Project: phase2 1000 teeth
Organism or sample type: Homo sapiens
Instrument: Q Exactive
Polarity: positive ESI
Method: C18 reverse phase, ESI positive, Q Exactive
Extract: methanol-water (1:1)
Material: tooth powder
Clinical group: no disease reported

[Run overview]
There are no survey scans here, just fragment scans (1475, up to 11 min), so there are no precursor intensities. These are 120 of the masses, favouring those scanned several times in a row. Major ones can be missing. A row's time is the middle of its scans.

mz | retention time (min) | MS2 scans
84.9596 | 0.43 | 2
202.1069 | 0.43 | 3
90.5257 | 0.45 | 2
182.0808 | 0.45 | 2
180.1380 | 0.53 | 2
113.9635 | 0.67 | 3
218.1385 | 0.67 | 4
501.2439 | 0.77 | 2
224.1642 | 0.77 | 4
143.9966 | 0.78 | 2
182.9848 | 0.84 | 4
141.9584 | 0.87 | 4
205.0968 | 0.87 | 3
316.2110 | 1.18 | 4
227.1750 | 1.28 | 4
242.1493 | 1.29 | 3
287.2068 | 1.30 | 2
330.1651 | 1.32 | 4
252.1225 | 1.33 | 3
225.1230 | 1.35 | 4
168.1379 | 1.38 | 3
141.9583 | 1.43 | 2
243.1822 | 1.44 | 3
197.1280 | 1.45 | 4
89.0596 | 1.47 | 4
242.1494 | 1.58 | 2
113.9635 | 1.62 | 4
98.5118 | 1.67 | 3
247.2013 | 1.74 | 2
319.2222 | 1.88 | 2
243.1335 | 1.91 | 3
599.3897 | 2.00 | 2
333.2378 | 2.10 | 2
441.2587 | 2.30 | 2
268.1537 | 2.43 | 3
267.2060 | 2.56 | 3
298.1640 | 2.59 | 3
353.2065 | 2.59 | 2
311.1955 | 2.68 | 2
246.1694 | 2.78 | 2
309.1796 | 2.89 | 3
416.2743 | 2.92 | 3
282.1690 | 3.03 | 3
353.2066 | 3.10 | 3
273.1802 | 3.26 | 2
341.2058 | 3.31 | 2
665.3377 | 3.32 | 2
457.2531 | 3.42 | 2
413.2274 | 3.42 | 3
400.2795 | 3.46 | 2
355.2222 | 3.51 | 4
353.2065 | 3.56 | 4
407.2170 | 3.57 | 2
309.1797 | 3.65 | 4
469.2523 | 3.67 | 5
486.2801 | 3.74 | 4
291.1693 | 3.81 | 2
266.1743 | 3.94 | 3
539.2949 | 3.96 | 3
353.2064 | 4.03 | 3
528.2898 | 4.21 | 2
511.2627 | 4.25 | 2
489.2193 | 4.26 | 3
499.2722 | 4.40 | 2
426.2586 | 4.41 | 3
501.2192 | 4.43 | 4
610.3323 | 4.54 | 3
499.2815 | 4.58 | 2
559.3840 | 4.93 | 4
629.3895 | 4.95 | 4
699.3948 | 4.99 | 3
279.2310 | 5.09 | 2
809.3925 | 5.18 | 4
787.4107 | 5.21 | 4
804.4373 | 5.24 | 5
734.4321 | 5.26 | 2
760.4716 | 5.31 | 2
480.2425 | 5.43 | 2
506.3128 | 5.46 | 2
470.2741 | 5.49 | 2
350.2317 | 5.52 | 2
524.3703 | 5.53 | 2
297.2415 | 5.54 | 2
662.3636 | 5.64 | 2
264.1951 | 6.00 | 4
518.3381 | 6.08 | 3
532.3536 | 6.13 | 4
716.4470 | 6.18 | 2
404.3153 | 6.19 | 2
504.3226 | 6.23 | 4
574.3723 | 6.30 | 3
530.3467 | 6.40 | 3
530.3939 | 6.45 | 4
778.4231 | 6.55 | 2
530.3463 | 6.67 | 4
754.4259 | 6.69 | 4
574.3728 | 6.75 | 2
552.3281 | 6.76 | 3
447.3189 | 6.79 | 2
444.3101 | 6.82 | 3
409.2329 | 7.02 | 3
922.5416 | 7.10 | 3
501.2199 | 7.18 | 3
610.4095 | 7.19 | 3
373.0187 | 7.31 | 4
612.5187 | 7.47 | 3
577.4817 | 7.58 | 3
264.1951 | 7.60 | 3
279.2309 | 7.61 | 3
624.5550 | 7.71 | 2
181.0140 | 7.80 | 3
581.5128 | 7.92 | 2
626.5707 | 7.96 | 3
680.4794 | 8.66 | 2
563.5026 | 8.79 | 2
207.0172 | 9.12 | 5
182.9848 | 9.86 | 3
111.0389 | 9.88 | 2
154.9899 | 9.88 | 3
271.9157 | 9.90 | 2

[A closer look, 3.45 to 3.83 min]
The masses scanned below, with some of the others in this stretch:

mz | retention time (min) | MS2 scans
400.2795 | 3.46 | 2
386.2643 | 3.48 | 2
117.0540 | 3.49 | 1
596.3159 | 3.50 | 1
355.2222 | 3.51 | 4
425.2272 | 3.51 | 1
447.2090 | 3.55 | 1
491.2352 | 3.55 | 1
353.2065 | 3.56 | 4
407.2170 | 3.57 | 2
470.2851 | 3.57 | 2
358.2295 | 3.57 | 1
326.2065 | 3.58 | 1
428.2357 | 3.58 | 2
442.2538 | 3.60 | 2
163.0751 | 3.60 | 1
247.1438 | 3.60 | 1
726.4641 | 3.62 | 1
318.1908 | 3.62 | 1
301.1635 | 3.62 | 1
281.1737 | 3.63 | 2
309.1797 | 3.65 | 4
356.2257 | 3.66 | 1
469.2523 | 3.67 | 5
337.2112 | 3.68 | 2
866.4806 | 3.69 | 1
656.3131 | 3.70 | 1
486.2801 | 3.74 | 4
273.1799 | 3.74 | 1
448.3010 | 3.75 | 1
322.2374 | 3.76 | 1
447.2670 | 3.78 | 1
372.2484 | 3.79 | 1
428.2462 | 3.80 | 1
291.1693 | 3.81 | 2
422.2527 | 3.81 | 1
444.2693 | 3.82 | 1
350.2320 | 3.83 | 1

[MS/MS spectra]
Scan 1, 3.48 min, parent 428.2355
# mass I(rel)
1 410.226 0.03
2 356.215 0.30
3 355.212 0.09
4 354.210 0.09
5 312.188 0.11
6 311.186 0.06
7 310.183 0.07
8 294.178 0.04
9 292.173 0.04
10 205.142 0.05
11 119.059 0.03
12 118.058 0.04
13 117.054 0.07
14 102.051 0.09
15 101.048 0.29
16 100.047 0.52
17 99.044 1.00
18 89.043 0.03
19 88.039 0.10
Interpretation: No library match. Formula: undetermined. Low-mass fragments fit 117.054 C5H9O3+, 99.044 C5H7O2+, 88.039 C3H6NO2+.

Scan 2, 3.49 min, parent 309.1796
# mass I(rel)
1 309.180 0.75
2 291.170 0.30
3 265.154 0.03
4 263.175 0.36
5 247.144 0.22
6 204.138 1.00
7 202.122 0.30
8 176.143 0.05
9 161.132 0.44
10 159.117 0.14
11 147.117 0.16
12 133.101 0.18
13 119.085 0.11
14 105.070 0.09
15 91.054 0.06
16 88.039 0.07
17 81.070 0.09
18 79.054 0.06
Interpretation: Best ion formula, uncertain: C16H25N2O4+. Another ion of the same compound would help confirm this.

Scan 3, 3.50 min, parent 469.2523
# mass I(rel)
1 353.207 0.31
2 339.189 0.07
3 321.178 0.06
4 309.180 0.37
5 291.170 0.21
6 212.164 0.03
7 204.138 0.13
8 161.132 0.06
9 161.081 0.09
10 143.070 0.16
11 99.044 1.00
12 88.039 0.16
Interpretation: Best ion formula, uncertain: C23H37N2O8+.

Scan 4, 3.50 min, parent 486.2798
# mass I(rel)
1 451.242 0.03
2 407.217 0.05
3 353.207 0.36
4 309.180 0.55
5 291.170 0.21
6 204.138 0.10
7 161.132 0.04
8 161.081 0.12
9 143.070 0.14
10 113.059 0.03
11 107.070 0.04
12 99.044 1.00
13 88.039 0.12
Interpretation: Likely formula C23H36N2O8 ([M+NH4]+, ion C23H40N3O8+).

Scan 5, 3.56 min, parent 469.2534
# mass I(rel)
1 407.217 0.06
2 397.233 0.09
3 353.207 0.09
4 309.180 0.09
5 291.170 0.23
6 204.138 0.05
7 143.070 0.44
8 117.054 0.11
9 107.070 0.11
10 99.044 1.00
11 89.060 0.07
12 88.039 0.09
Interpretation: Appears at about the same time as scan 4, and together they fit one molecule, C23H36N2O8, as [M+NH4]+ there and [M+H]+ here. So this ion is probably C23H37N2O8+.

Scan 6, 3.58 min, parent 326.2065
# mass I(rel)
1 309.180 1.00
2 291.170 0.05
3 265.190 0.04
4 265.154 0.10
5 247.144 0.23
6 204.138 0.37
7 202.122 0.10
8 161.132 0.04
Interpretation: Likely formula C16H24N2O4 ([M+NH4]+, ion C16H28N3O4+).

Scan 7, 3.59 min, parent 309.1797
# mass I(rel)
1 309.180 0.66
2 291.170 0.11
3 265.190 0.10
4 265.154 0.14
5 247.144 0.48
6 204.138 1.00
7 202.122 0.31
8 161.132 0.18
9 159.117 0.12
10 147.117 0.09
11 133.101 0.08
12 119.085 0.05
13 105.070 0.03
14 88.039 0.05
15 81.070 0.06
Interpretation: Comes out with scan 6, and together they fit one molecule, C16H24N2O4, as [M+NH4]+ there and [M+H]+ here. So this ion is probably C16H25N2O4+.

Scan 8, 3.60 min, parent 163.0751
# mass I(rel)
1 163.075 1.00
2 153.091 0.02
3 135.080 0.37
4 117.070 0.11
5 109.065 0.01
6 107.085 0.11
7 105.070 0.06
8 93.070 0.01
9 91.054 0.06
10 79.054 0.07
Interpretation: The ion is C10H11O2+.

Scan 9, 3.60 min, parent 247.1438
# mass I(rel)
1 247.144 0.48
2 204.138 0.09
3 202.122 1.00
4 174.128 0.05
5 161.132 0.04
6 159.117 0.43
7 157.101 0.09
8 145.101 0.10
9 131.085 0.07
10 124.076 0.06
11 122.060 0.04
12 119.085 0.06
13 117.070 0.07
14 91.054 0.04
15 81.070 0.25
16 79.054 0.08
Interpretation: The ion is C14H19N2O2+.

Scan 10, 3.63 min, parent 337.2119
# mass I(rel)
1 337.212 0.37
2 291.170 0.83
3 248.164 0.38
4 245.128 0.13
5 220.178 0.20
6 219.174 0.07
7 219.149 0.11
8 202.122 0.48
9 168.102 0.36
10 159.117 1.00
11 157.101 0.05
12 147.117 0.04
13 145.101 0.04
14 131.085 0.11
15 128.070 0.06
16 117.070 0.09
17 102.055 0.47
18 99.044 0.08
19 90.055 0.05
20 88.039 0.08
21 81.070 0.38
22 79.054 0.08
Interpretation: Likely formula C18H28N2O4 ([M+H]+, ion C18H29N2O4+).

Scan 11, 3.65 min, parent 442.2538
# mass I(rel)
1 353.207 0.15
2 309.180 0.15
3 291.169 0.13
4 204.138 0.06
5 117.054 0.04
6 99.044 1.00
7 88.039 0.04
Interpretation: Likely formula C21H32N2O7 ([M+NH4]+, ion C21H36N3O7+).

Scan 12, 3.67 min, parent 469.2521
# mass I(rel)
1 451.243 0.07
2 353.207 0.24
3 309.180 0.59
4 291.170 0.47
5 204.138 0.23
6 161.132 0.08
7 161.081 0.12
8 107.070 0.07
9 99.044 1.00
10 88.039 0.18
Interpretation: Appears at about the same time as scan 4, and the two masses fit one molecule, C23H36N2O8, as [M+NH4]+ there and [M+H]+ here. That would make the ion C23H37N2O8+.

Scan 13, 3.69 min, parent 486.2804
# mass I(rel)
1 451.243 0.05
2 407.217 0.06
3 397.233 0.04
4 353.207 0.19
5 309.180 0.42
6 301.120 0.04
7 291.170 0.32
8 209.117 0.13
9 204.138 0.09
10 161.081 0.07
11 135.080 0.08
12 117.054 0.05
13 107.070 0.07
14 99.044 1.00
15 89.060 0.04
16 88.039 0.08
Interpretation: Likely formula C23H36N2O8 ([M+NH4]+, ion C23H40N3O8+).

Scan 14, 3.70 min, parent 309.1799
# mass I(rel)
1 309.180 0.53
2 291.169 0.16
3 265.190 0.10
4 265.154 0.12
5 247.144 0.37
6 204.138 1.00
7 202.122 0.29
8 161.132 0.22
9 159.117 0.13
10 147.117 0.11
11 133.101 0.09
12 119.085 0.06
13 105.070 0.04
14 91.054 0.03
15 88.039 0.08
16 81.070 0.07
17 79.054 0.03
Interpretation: Comes out with scan 6, and the two masses fit one molecule, C16H24N2O4, as [M+NH4]+ there and [M+H]+ here. The ion is then C16H25N2O4+.

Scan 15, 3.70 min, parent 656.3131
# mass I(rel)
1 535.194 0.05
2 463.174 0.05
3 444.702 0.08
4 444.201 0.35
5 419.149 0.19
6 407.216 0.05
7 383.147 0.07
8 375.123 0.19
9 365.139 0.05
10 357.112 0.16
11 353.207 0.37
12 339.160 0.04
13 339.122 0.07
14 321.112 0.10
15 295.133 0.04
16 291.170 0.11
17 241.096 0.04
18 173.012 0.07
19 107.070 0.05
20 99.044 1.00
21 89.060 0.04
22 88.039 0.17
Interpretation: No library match. Formula: undetermined. Low-mass fragments fit 99.044 C5H7O2+, 88.039 C3H6NO2+.

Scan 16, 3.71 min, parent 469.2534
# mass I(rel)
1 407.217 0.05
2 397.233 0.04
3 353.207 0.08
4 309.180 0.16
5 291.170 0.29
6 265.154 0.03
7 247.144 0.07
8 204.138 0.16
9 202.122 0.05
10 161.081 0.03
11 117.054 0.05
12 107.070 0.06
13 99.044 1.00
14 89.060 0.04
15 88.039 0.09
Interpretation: This mass peaks at the same time as that of scan 4, and the two masses fit one molecule, C23H36N2O8, as [M+NH4]+ there and [M+H]+ here. The ion is then C23H37N2O8+.

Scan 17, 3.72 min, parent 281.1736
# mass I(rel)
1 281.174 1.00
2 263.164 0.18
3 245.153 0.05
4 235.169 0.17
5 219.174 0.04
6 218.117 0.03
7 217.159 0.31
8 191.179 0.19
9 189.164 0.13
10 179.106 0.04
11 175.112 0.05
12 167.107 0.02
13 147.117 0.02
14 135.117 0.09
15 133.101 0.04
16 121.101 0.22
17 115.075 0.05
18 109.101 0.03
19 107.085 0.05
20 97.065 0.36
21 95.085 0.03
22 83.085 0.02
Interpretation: Likely formula C16H24O4 ([M+H]+, ion C16H25O4+).

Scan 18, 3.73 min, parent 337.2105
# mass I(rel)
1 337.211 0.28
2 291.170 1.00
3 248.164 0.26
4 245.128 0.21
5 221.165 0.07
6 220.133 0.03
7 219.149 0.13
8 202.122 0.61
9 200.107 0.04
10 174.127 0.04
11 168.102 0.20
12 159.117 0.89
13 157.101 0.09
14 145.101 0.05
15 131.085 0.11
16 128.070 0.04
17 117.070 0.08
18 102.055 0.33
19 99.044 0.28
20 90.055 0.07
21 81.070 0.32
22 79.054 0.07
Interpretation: Likely formula C18H28N2O4 ([M+H]+, ion C18H29N2O4+).

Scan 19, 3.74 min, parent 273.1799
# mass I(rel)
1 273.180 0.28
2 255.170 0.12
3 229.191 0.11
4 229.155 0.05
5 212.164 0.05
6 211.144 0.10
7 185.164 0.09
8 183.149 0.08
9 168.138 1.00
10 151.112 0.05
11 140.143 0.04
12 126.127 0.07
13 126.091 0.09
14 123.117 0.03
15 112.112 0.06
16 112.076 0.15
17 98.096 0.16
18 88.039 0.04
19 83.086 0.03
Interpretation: Likely formula C13H24N2O4 ([M+H]+, ion C13H25N2O4+).

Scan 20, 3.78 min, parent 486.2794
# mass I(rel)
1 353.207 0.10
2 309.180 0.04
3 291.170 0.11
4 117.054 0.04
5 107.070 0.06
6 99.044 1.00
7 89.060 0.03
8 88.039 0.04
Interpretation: Likely formula C23H36N2O8 ([M+NH4]+, ion C23H40N3O8+). Likely class: Carboxylic acids and derivatives.

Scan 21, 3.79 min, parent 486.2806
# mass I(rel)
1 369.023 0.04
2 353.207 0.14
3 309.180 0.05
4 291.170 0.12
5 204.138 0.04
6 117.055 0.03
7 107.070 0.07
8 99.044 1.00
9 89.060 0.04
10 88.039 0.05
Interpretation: Likely formula C23H36N2O8 ([M+NH4]+, ion C23H40N3O8+).

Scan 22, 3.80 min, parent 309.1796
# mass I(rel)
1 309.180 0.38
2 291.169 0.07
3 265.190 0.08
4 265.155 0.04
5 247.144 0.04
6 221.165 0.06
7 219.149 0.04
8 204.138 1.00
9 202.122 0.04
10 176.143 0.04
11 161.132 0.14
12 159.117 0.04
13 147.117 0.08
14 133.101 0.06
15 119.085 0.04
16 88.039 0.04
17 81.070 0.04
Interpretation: This mass peaks at the same time as that of scan 6, and the two masses fit one molecule, C16H24N2O4, as [M+NH4]+ there and [M+H]+ here. The ion is then C16H25N2O4+.

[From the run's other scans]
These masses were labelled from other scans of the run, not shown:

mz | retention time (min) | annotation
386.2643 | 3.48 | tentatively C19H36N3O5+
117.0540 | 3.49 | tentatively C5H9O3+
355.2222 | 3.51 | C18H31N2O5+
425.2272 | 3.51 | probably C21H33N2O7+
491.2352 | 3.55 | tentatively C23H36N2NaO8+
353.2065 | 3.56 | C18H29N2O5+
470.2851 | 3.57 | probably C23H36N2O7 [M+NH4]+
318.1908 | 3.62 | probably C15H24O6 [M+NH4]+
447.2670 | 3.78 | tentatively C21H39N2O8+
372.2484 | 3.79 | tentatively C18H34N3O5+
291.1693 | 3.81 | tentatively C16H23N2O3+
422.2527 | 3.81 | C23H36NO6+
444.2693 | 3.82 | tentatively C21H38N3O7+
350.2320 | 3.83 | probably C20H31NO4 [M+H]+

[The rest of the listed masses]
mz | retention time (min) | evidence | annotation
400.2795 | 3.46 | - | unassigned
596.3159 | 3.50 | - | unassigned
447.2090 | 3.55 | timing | probably [M+Na]+ of the molecule that gives 442.2538 (C21H32N2O7)
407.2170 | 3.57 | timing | probably [M+H-H2O]+ of the molecule that gives 442.2538 (C21H32N2O7)
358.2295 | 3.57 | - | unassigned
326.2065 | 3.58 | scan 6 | probably C16H24N2O4 [M+NH4]+
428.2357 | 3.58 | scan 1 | unassigned
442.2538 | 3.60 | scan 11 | probably C21H32N2O7 [M+NH4]+
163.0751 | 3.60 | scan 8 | C10H11O2+
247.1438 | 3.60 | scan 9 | C14H19N2O2+
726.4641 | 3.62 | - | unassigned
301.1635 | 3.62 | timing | probably [M+H]+ of the molecule that gives 318.1908 (C15H24O6)
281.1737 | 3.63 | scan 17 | probably C16H24O4 [M+H]+
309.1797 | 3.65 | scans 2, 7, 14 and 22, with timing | probably [M+H]+ of the molecule that gives 326.2065 (C16H24N2O4)
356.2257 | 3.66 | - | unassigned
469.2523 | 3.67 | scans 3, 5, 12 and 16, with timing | probably [M+H]+ of the molecule that gives 486.2801 (C23H36N2O8)
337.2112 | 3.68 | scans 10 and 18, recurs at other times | probably C18H28N2O4 [M+H]+ (perhaps background, or a peak's tail)
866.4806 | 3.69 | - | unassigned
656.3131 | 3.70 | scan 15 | unassigned
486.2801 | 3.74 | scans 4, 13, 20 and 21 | probably C23H36N2O8 [M+NH4]+
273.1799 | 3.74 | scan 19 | probably C13H24N2O4 [M+H]+
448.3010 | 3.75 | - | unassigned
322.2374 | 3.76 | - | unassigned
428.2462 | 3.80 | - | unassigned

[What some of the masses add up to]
- At 3.58 min, 2 masses probably come from one molecule, C16H24N2O4: 326.2065 [M+NH4]+ and 309.1797 [M+H]+.
- At 3.60 min, 3 masses probably come from one molecule, C21H32N2O7: 442.2538 [M+NH4]+, 447.2090 [M+Na]+ and 407.2170 [M+H-H2O]+.
- At 3.62 min, 2 masses probably come from one molecule, C15H24O6: 318.1908 [M+NH4]+ and 301.1635 [M+H]+.
- At 3.74 min, 2 masses probably come from one molecule, C23H36N2O8: 486.2801 [M+NH4]+ and 469.2523 [M+H]+.